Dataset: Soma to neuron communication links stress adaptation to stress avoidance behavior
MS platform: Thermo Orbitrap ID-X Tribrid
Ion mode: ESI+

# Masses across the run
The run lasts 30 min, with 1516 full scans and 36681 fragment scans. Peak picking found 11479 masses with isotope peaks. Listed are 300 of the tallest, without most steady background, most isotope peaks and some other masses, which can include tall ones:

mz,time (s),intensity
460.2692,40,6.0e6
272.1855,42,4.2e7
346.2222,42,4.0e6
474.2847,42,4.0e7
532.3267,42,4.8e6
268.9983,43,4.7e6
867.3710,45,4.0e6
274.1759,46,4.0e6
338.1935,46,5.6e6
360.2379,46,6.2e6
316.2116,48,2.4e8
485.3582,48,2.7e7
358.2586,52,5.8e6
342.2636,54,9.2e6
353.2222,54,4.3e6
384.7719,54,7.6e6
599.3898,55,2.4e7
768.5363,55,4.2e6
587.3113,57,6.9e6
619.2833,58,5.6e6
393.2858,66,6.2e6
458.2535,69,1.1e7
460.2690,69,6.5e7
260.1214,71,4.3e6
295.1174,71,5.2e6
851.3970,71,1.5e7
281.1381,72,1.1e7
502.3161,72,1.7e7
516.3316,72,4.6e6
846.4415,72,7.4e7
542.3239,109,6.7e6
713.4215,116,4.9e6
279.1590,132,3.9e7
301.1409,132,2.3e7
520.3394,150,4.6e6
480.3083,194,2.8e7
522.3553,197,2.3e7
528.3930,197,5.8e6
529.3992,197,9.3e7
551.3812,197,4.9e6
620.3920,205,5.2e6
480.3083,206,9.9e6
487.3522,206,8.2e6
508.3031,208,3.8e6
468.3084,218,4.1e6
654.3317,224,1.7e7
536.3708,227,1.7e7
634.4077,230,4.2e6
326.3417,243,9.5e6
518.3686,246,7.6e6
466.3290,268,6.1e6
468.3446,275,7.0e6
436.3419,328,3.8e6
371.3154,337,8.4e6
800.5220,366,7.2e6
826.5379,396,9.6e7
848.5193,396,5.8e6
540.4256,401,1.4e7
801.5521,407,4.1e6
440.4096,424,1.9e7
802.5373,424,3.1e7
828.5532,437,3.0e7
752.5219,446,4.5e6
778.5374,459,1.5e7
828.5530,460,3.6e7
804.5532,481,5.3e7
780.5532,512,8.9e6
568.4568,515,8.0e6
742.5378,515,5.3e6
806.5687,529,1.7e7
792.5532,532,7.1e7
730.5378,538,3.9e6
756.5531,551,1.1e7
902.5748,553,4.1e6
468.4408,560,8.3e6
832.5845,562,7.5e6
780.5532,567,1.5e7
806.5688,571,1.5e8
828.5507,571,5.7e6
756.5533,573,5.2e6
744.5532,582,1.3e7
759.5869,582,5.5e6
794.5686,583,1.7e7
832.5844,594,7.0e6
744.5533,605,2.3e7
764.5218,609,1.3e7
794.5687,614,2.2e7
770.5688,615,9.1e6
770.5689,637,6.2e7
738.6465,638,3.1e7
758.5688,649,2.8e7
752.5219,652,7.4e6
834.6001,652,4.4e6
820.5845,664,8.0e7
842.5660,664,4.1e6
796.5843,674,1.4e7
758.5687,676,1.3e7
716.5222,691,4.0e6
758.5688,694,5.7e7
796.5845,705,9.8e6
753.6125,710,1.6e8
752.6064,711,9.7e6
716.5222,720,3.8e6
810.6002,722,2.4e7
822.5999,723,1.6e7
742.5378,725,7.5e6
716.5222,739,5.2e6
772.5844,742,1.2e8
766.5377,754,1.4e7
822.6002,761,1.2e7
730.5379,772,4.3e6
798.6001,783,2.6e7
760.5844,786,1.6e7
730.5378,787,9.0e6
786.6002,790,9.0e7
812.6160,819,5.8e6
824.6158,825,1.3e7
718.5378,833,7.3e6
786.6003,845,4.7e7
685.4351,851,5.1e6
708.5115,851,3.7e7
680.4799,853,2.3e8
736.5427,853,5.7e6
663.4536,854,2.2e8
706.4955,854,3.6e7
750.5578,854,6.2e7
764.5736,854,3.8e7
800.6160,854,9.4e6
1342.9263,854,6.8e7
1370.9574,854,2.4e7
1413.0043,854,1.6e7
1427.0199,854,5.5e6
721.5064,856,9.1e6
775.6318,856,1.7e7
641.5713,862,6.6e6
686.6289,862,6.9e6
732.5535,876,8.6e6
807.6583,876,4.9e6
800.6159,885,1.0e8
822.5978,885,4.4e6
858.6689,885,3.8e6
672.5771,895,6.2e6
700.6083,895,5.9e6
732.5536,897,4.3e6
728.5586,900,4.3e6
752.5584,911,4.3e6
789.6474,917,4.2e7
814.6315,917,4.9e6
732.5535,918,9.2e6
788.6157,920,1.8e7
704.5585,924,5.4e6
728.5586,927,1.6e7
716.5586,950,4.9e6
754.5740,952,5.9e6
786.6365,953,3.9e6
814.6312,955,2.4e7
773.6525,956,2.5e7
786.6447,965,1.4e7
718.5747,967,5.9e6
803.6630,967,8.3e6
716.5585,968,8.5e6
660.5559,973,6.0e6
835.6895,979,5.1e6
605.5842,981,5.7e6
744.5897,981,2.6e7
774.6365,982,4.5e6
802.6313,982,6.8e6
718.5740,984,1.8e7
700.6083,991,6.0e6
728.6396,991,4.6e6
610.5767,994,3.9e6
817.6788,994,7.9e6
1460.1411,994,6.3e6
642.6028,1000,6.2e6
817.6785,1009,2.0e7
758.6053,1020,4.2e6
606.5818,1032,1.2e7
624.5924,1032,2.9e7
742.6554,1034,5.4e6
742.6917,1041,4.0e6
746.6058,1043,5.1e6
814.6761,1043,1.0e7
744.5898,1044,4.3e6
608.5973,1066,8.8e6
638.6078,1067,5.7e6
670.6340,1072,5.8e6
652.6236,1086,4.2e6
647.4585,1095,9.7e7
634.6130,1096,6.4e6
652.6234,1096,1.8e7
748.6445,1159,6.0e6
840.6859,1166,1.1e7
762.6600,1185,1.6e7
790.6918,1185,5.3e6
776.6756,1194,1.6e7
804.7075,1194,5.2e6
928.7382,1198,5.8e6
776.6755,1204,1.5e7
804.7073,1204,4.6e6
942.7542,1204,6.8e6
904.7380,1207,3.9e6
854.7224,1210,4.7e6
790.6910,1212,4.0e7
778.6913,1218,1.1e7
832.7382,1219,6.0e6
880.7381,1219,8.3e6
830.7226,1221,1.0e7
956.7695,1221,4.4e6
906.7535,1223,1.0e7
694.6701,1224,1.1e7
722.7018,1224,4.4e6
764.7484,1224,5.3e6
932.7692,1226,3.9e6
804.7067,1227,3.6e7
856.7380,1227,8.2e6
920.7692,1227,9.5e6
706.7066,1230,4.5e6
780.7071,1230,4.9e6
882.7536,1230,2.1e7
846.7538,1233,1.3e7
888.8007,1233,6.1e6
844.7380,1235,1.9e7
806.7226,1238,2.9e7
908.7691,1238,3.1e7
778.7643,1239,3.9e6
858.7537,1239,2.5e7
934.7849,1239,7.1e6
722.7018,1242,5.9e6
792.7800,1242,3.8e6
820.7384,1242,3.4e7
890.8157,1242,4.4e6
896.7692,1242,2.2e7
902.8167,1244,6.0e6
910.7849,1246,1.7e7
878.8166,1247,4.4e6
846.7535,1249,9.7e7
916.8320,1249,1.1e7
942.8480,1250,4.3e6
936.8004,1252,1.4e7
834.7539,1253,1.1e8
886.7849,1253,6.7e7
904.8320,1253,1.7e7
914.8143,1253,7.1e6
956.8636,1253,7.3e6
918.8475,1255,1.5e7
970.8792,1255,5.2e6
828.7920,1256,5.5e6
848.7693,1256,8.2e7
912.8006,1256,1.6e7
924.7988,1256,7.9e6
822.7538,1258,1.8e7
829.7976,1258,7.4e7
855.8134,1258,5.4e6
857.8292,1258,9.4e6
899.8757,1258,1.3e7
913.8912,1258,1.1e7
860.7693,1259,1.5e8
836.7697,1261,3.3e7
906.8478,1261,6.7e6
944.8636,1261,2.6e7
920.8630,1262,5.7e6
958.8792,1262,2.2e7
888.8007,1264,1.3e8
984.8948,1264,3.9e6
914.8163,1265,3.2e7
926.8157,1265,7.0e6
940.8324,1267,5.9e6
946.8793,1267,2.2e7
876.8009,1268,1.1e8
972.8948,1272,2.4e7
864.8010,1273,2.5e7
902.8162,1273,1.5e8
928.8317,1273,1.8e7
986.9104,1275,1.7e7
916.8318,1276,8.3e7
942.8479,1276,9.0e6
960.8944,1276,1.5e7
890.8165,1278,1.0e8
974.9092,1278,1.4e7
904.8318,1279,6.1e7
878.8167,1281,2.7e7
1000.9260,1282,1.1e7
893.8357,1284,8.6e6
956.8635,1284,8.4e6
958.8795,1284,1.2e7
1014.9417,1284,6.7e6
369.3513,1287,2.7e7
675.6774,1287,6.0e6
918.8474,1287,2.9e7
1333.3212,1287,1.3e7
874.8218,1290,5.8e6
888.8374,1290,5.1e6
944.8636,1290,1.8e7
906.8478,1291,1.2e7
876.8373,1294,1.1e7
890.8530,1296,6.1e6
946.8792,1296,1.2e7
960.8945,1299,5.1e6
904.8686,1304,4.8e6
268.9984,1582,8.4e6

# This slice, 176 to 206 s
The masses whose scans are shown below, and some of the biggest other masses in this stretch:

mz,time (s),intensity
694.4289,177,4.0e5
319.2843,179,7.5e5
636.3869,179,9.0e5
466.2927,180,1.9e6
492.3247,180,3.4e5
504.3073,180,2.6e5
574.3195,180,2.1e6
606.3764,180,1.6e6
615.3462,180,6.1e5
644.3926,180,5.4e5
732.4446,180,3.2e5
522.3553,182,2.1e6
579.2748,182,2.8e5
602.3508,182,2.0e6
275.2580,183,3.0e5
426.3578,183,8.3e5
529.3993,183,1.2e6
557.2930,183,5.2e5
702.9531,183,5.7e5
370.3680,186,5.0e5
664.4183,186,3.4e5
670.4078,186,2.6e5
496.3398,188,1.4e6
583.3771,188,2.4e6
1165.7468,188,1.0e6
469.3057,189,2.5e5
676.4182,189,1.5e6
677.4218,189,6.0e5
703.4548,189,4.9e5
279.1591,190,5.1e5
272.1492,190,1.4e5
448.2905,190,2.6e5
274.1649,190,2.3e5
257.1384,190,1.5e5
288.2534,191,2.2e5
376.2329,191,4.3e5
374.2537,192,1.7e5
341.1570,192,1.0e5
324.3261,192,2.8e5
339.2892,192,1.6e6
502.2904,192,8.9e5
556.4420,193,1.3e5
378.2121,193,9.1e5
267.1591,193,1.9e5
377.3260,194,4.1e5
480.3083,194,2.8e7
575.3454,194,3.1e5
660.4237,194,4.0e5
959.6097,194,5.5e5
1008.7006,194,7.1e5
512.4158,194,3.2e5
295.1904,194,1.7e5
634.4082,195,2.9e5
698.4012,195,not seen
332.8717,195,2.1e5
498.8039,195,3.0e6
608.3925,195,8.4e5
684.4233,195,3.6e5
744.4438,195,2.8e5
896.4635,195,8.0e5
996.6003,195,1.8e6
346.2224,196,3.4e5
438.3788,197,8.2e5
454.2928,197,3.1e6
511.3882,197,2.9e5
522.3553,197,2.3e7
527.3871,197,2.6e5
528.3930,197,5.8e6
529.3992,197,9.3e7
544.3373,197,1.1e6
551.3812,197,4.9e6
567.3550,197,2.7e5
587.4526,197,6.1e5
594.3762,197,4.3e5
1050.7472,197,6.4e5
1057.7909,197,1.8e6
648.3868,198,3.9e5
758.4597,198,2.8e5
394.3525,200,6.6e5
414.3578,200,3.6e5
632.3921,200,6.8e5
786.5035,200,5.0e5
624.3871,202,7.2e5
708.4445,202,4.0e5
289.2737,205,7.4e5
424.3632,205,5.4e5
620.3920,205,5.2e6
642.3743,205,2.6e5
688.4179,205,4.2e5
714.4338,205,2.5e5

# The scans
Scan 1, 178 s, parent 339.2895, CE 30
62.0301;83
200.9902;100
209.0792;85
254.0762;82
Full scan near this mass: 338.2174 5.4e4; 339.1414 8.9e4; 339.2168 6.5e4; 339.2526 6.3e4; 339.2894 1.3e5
Ion formula C21H39O3+; adduct and structure open. This scan alone may not settle the call. Some main peaks are unassigned, so the spectrum may be mixed. The spectrum may be mixed.

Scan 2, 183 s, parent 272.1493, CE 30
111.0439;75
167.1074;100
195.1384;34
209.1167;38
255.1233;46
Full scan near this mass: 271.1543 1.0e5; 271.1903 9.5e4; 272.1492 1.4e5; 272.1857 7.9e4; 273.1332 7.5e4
Best ion formula, uncertain: C13H22NO5+.
Peak assignments: 111.0439 C6H7O2+; 195.1384 C12H19O2+ (loss of CH3NO3); 209.1167 C12H17O3+ (loss of CH5NO2)

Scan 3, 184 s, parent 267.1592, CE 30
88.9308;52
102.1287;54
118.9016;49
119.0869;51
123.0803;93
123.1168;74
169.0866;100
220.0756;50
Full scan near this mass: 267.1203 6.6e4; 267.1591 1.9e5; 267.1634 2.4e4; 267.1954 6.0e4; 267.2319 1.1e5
Ion formula C15H23O4+; adduct and structure open. This scan alone may not settle the call. The spectrum may be mixed.
Peak assignments: 123.0803 C8H11O+; 123.1168 C9H15+; 169.0866 C9H13O3+ (loss of C6H10O)

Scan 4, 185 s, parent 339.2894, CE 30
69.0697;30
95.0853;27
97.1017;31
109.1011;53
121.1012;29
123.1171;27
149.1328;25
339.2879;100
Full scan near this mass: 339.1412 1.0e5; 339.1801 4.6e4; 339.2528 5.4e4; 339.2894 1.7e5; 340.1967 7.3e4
Ion formula C21H39O3+; adduct and structure open. May be an in-source fragment.
Peak assignments: 69.0697 C5H9+; 95.0853 C7H11+; 97.1017 C7H13+; 109.1011 C8H13+; 121.1012 C9H13+; 123.1171 C9H15+; 149.1328 C11H17+; 339.2879 C21H39O3+ (precursor)

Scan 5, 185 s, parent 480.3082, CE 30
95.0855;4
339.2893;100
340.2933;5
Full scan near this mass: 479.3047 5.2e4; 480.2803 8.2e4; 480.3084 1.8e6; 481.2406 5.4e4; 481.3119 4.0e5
Fragments are those of a lysophosphatidylethanolamine. Mass fits LPE 18:1, C23H46NO7P, as [M+H]+. Double-bond position and branching are not determined.
Peak assignments: 95.0855 C7H11+; 339.2893 C21H39O3+

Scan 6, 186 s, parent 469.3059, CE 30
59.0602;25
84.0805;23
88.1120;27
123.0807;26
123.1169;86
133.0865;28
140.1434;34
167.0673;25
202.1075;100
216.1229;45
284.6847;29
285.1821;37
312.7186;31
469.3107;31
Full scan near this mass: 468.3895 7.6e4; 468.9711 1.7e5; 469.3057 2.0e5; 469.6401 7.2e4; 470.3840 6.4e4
Tentative formulas, best first: C28H41N2O4+, score 0.81. Top candidate: [M+H]+ of C28H40N2O4. If C28H41N2O4+: fragment formulas: 216.1229 C10H18NO4+, 202.1075 C9H16NO4+, 140.1434 C9H18N+, 123.1169 C9H15+, 123.0807 C8H11O+, 88.1120 C5H14N+, 84.0805 C5H10N+, 59.0602 C2H7N2+. The spectrum may be mixed.

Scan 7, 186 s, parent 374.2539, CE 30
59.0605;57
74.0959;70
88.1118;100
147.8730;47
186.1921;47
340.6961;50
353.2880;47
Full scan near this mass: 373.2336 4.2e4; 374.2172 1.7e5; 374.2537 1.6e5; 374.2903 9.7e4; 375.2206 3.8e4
Best ion formula, uncertain: C19H36NO6+. This scan alone may not settle the call. Some main peaks are unassigned, so the spectrum may be mixed. The spectrum may be mixed.

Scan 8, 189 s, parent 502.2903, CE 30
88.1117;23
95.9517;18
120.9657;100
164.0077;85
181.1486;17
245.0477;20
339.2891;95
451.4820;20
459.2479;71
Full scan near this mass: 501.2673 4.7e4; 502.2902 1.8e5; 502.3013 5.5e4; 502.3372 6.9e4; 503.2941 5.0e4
Appears at about the same time as scan 5, and the two masses fit one molecule, C23H46NO7P, as [M+H]+ there and [M+Na]+ here. So this ion is probably C23H46NNaO7P+.
Peak assignments: 88.1117 C5H14N+; 164.0077 C2H8NNaO4P+; 339.2891 C21H39O3+; 459.2479 C21H41NaO7P+ (loss of C2H5N)

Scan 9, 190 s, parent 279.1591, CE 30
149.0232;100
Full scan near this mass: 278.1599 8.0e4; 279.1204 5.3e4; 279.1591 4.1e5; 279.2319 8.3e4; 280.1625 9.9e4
C16H23O4+; most likely C16H22O4 as [M+H]+. No structure assigned. Class: Benzene and substituted derivatives.
Peak assignments: 149.0232 C8H5O3+
Possible structures for C16H22O4 [M+H]+ (probability): Dibutyl phthalate, CCCCOC(=O)c1ccccc1C(=O)OCCCC (32%); Diisobutyl phthalate, CC(C)COC(=O)c1ccccc1C(=O)OCC(C)C (6%); Octyl hydrogen phthalate, CCCCCCCCOC(=O)c1ccccc1C(=O)O (3%); something else (59%)

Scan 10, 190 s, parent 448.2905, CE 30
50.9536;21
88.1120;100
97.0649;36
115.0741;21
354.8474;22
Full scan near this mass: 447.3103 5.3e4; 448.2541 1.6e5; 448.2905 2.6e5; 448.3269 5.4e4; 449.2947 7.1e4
Low-mass fragments fit 97.0649 C6H9O+, 88.1120 C5H14N+. The spectrum may be mixed.

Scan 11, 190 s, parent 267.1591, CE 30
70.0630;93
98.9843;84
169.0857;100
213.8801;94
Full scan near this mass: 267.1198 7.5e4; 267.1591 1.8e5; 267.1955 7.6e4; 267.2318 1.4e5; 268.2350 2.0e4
Ion formula C15H23O4+; adduct and structure open. This scan alone may not settle the call. The spectrum may be mixed.

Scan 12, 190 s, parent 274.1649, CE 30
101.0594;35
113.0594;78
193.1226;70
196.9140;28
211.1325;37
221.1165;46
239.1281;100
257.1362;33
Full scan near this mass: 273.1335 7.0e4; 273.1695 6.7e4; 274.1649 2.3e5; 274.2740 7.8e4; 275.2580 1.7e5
C13H24NO5+; most likely C13H20O5 as [M+NH4]+. No structure assigned.
Peak assignments: 101.0594 C5H9O2+; 113.0594 C6H9O2+; 193.1226 C12H17O2+; 211.1325 C12H19O3+ (loss of CH5NO2); 221.1165 C13H17O3+ (loss of 2 H2O + NH3); 239.1281 C13H19O4+ (loss of H2O + NH3)
Possible structures for C13H20O5 [M+NH4]+ (probability): CC1CC(C)(C2OC(=O)C(C)C(O)C2C)OC1=O (19%); CC(=O)C1(C)CC2(O)CC(C)(C(C)=O)OC2(C)O1 (8%); something else (73%)

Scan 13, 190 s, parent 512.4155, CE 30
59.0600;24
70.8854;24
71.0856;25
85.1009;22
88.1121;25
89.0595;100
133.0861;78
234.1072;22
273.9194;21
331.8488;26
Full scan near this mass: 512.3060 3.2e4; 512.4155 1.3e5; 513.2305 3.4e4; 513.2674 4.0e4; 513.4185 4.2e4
Ion formula C26H58NO8+; adduct and structure open. Class: Organooxygen compounds.
Peak assignments: 71.0856 C5H11+; 85.1009 C6H13+; 89.0595 C4H9O2+; 133.0861 C6H13O3+

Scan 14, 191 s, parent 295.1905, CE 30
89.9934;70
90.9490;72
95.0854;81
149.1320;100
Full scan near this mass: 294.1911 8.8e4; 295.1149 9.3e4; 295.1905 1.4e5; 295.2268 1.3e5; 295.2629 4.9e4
Best ion formula, uncertain: C17H27O4+. The spectrum may be mixed.
Peak assignments: 95.0854 C7H11+; 149.1320 C11H17+
Possible structures for C17H26O4 [M+H]+ (probability): CC(C(=O)O)C(C)C(=O)OC1(C)C2CC3CC(C2)CC1C3 (9%); (2-methyl-2-adamantyl) 3-acetyloxy-2-methylpropanoate, CC(=O)OCC(C)C(=O)OC1(C)C2CC3CC(C2)CC1C3 (3%); something else (88%)

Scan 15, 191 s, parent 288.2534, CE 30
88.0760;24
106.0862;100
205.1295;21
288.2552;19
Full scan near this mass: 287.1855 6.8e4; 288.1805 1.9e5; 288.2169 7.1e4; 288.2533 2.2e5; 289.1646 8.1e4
Ion formula C16H34NO3+; adduct and structure open.
Peak assignments: 88.0760 C4H10NO+; 106.0862 C4H12NO2+; 288.2552 C16H34NO3+ (precursor)
Possible structures for C16H33NO3 [M+H]+ (probability): Lauryl diethanolamide, CCCCCCCCCCCC(=O)N(CCO)CCO (32%); something else (68%)

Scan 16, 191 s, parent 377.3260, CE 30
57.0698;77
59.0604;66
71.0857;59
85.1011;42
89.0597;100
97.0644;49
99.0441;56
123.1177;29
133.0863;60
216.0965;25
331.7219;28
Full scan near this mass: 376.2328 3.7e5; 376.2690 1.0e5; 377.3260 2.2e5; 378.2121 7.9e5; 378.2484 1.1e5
C21H45O5+; most likely C21H44O5 as [M+H]+. No structure assigned. Class: Organooxygen compounds.
Peak assignments: 57.0698 C4H9+; 71.0857 C5H11+; 85.1011 C6H13+; 97.0644 C6H9O+; 99.0441 C5H7O2+
Possible structures for C21H44O5 [M+H]+ (probability): 2-[2-[2-(2-tridecoxyethoxy)ethoxy]ethoxy]ethanol, CCCCCCCCCCCCCOCCOCCOCCOCCO (48%); something else (52%)

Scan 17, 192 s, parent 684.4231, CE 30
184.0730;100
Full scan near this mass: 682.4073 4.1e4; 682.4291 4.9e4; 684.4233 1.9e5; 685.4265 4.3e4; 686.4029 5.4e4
Tentative formulas, best first: C36H63NO9P+, score 0.73. Top candidate: [M+H]+ of C36H62NO9P.

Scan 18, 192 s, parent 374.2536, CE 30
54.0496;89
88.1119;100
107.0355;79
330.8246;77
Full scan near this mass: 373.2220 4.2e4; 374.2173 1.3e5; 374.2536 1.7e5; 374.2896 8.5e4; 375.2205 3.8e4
Best ion formula, uncertain: C19H36NO6+. This scan alone may not settle the call. The spectrum may be mixed.
Peak assignments: 88.1119 C5H14N+; 107.0355 C6H5NO+•

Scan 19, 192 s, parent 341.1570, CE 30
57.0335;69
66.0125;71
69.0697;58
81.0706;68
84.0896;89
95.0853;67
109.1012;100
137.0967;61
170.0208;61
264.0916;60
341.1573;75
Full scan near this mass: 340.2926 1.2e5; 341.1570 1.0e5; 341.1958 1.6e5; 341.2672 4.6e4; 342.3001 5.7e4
Ion formula C15H26NaO7+; adduct and structure open. Another ion of the same compound would help confirm this.
Peak assignments: 57.0335 C3H5O+; 69.0697 C5H9+; 81.0706 C6H9+; 95.0853 C7H11+; 109.1012 C8H13+; 137.0967 C9H13O+; 170.0208 C7H6O5+•; 341.1573 C15H26NaO7+ (precursor)

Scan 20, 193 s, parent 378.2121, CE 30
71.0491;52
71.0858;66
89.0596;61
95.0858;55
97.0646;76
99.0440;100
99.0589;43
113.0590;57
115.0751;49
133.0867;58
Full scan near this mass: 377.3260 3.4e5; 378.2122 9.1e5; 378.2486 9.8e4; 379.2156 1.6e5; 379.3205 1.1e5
C17H32NO8+; most likely C17H28O8 as [M+NH4]+. No structure assigned. This scan alone may not settle the call.
Peak assignments: 71.0491 C4H7O+; 71.0858 C5H11+; 89.0596 C4H9O2+; 95.0858 C7H11+; 97.0646 C6H9O+; 99.0440 C5H7O2+; 113.0590 C6H9O2+; 115.0751 C6H11O2+; 133.0867 C6H13O3+
Possible structures for C17H28O8 [M+NH4]+ (probability): C(OCC(COCC1CO1)(COCC1CO1)COCC1CO1)C1CO1 (34%); CCC(=O)OCC(COC(=O)CC)(COC(=O)CC)COC(=O)CC (5%); something else (61%)

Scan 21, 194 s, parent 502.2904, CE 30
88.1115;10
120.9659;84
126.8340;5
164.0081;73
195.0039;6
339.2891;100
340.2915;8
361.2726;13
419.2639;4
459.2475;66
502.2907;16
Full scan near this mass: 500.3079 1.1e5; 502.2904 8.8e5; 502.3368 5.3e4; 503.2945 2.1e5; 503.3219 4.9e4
Elutes with scan 5, and the two masses fit one molecule, C23H46NO7P, as [M+H]+ there and [M+Na]+ here. The ion is then C23H46NNaO7P+.
Peak assignments: 88.1115 C5H14N+; 164.0081 C2H8NNaO4P+; 339.2891 C21H39O3+; 459.2475 C21H41NaO7P+ (loss of C2H5N); 502.2907 C23H46NNaO7P+ (precursor)

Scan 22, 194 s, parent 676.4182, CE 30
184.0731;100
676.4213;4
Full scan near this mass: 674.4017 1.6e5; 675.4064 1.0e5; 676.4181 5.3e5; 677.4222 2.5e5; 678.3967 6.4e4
Likely the lipid PC 26:3;O2 (C34H62NO10P, [M+H]+).
Peak assignments: 184.0731 C5H15NO4P+; 676.4213 C34H63NO10P+ (precursor)

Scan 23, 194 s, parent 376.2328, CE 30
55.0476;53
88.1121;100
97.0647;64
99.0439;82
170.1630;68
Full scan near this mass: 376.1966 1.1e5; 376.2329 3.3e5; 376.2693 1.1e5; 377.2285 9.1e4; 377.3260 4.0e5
Ion formula C18H34NO7+; adduct and structure open. This scan alone may not settle the call.
Peak assignments: 88.1121 C5H14N+; 97.0647 C6H9O+; 99.0439 C5H7O2+

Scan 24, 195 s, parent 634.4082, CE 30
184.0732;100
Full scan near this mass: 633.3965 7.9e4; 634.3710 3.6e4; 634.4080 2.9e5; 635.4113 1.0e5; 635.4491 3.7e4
Tentatively the lipid PC 24:2;O (C32H60NO9P, [M+H]+).
Peak assignments: 184.0732 C5H15NO4P+

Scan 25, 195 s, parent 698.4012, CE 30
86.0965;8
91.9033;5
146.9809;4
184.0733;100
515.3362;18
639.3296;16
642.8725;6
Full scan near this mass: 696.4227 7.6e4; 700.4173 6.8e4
Ion formula C34H62NNaO10P+; adduct and structure open. Class: Glycerophospholipids.
Peak assignments: 86.0965 C5H12N+; 146.9809 C2H5NaO4P+; 515.3362 C31H47O6+

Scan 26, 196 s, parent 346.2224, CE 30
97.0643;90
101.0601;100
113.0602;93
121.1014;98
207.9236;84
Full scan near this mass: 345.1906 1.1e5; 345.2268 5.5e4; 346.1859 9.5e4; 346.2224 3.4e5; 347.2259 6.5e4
Ion formula C17H32NO6+; adduct and structure open.
Peak assignments: 97.0643 C6H9O+; 101.0601 C5H9O2+; 113.0602 C6H9O2+; 121.1014 C9H13+

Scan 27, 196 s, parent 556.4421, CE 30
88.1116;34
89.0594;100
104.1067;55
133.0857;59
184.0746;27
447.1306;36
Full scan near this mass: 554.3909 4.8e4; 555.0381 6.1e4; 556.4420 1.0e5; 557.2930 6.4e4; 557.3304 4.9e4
Ion formula C28H62NO9+; adduct and structure open. Class: Organooxygen compounds.
Peak assignments: 89.0594 C4H9O2+; 133.0857 C6H13O3+

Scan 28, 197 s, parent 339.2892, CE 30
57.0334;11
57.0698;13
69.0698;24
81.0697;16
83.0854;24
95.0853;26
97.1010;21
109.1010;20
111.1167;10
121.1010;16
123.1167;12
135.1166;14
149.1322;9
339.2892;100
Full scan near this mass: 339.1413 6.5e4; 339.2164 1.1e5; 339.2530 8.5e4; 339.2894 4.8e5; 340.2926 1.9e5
Comes out with scan 5, which has this ion among its fragments, so it may be a piece broken off in the ion source. Going by this scan only: Ion formula C21H39O3+; adduct and structure open. Class: Glycerolipids.
Peak assignments: 57.0334 C3H5O+; 57.0698 C4H9+; 69.0698 C5H9+; 81.0697 C6H9+; 83.0854 C6H11+; 95.0853 C7H11+; 97.1010 C7H13+; 109.1010 C8H13+; 111.1167 C8H15+; 121.1010 C9H13+; 123.1167 C9H15+; 135.1166 C10H15+; 149.1322 C11H17+; 339.2892 C21H39O3+ (precursor)

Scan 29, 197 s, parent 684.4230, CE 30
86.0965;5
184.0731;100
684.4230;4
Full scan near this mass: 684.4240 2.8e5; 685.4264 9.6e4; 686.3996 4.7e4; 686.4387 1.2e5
Level 4: C36H62NO9P | [M+H]+.
Peak assignments: 86.0965 C5H12N+; 184.0731 C5H15NO4P+; 684.4230 C36H63NO9P+ (precursor)

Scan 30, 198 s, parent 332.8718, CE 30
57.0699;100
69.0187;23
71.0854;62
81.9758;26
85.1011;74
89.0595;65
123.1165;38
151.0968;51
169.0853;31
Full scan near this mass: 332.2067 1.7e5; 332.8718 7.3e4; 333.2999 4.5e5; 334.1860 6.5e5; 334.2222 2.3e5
Low-mass fragments fit 123.1165 C9H15+, 89.0595 C4H9O2+, 85.1011 C6H13+, 71.0854 C5H11+, 57.0699 C4H9+. Commonly read as 89.0595 (polyethylene glycol unit), though other structures fit. The spectrum may be mixed.

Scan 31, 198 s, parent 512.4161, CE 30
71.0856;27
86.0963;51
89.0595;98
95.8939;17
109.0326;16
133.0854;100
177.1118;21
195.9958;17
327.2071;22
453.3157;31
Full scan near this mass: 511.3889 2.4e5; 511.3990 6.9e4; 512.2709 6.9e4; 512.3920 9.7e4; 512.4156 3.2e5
Ion formula C26H58NO8+; adduct and structure open. Class: Organooxygen compounds.
Peak assignments: 71.0856 C5H11+; 89.0595 C4H9O2+; 133.0854 C6H13O3+; 177.1118 C8H17O4+

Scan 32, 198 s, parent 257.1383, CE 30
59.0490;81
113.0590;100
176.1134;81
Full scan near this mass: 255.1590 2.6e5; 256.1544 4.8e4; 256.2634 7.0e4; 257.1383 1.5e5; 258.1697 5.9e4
Ion formula C13H21O5+; adduct and structure open. Another ion of the same compound would help confirm this.
Peak assignments: 59.0490 C3H7O+; 113.0590 C6H9O2+

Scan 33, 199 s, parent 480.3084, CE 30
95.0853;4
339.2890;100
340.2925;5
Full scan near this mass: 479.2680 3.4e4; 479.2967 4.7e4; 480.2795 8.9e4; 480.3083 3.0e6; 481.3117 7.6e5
Level 3: LPE 18:1 | C23H46NO7P | [M+H]+. Double-bond position and branching are not determined.
Peak assignments: 95.0853 C7H11+; 339.2890 C21H39O3+

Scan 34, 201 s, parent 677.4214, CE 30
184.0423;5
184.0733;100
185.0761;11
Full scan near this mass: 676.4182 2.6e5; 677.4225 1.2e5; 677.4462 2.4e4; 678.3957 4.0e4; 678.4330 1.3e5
Tentatively the lipid PS 28:2 (C34H62NO10P, [M+H]+). What was isolated is the M+1 isotope of that ion.

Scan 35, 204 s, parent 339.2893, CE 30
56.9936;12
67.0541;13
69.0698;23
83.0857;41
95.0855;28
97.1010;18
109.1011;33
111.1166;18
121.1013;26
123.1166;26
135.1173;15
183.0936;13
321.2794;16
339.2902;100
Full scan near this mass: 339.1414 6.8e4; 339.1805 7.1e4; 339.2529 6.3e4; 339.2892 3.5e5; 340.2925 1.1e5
This mass peaks at the same time as that of scan 5, whose fragments include this mass, so it may be a piece broken off in the ion source. From this scan alone: Ion formula C21H39O3+; adduct and structure open. May be an in-source fragment.
Peak assignments: 67.0541 C5H7+; 69.0698 C5H9+; 83.0857 C6H11+; 95.0855 C7H11+; 97.1010 C7H13+; 109.1011 C8H13+; 111.1166 C8H15+; 121.1013 C9H13+; 123.1166 C9H15+; 135.1173 C10H15+; 339.2902 C21H39O3+ (precursor)

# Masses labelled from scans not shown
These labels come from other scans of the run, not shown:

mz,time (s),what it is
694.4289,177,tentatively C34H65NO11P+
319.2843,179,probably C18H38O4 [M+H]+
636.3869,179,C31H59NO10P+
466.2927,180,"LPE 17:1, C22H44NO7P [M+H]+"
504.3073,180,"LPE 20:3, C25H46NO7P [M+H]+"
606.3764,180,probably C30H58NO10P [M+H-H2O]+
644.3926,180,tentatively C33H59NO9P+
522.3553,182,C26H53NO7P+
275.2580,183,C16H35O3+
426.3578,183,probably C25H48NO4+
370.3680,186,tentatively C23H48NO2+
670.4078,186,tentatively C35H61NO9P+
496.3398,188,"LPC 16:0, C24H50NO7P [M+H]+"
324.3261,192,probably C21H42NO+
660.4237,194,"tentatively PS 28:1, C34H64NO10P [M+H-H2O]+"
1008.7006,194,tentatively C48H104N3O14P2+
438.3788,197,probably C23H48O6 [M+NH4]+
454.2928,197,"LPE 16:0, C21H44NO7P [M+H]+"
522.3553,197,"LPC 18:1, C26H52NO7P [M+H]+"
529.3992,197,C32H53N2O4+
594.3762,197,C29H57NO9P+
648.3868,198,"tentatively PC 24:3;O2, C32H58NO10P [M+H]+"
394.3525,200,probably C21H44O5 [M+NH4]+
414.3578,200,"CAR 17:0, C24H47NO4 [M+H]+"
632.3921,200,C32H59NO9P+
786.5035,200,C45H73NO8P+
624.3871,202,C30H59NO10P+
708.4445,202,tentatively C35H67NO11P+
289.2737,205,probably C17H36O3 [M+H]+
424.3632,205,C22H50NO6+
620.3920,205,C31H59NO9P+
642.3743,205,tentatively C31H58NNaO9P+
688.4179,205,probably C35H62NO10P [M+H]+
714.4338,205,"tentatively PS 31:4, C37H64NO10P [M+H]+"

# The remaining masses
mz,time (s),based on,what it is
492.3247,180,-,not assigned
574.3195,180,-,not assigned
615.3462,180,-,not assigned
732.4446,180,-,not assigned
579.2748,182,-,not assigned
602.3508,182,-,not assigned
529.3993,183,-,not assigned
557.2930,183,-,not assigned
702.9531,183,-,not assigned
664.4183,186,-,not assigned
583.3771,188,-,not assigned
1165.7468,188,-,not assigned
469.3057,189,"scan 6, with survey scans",probably an isotope peak of 468.9712
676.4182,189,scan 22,"likely PC 26:3;O2, C34H62NO10P [M+H]+"
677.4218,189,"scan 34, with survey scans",probably an isotope peak of 676.4182
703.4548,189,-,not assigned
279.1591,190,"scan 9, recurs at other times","probably C16H22O4 [M+H]+ (perhaps background, or a peak's tail)"
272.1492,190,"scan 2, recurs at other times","tentatively C13H22NO5+ (perhaps background, or a peak's tail)"
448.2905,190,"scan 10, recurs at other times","not assigned (perhaps background, or a peak's tail)"
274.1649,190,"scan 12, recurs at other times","probably C13H20O5 [M+NH4]+ (perhaps background, or a peak's tail)"
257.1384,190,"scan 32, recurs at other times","probably C13H21O5+ (perhaps background, or a peak's tail)"
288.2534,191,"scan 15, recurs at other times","C16H34NO3+ (perhaps background, or a peak's tail)"
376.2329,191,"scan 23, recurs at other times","probably C18H34NO7+ (perhaps background, or a peak's tail)"
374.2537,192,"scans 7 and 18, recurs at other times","tentatively C19H36NO6+ (the spectrum may be mixed) (perhaps background, or a peak's tail)"
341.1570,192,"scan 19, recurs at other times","probably C15H26NaO7+ (perhaps background, or a peak's tail)"
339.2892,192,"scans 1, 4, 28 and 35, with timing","C21H39O3+, probably an in-source fragment of the molecule that gives 480.3083 (LPE 18:1)"
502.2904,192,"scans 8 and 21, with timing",probably [M+Na]+ of the molecule that gives 480.3083 (LPE 18:1)
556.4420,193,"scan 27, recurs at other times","C28H62NO9+ (perhaps background, or a peak's tail)"
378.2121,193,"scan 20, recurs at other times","probably C17H28O8 [M+NH4]+ (perhaps background, or a peak's tail)"
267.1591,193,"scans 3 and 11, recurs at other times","probably C15H23O4+ (the spectrum may be mixed) (perhaps background, or a peak's tail)"
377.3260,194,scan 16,probably C21H44O5 [M+H]+
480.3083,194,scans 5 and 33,"LPE 18:1, C23H46NO7P [M+H]+"
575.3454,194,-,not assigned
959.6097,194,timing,probably [2M+H]+ of the molecule that gives 480.3083 (LPE 18:1)
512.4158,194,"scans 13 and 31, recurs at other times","C26H58NO8+ (perhaps background, or a peak's tail)"
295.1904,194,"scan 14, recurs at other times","tentatively C17H27O4+ (the spectrum may be mixed) (perhaps background, or a peak's tail)"
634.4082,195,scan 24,"tentatively PC 24:2;O, C32H60NO9P [M+H]+"
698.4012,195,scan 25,"C34H62NNaO10P+ (not in the survey scan, so doubtful)"
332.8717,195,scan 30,not assigned
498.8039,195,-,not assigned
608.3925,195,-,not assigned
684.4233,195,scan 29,probably C36H62NO9P [M+H]+
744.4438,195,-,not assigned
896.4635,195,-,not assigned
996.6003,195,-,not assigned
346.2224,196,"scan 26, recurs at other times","C17H32NO6+ (perhaps background, or a peak's tail)"
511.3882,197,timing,probably [M+H-H2O]+ of the molecule that gives 529.3992 (C32H52N2O4)
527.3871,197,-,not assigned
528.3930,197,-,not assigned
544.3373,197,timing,probably [M+Na]+ of the molecule that gives 522.3553 (LPC 18:1)
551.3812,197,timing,probably [M+Na]+ of the molecule that gives 529.3992 (C32H52N2O4)
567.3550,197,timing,probably [M+K]+ of the molecule that gives 529.3992 (C32H52N2O4)
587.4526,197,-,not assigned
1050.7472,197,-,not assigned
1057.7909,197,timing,probably [2M+H]+ of the molecule that gives 529.3992 (C32H52N2O4)
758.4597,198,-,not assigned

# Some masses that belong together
- At 194 s, 4 masses probably come from one molecule, LPE 18:1 (C23H46NO7P): 480.3083 [M+H]+, 502.2904 [M+Na]+, 959.6097 [2M+H]+ and 339.2892 fragment.
- At 197 s, 2 masses probably come from one molecule, LPC 18:1 (C26H52NO7P): 522.3553 [M+H]+ and 544.3373 [M+Na]+.
- At 197 s, 5 masses probably come from one molecule, C32H52N2O4: 529.3992 [M+H]+, 551.3812 [M+Na]+, 567.3550 [M+K]+, 511.3882 [M+H-H2O]+ and 1057.7909 [2M+H]+.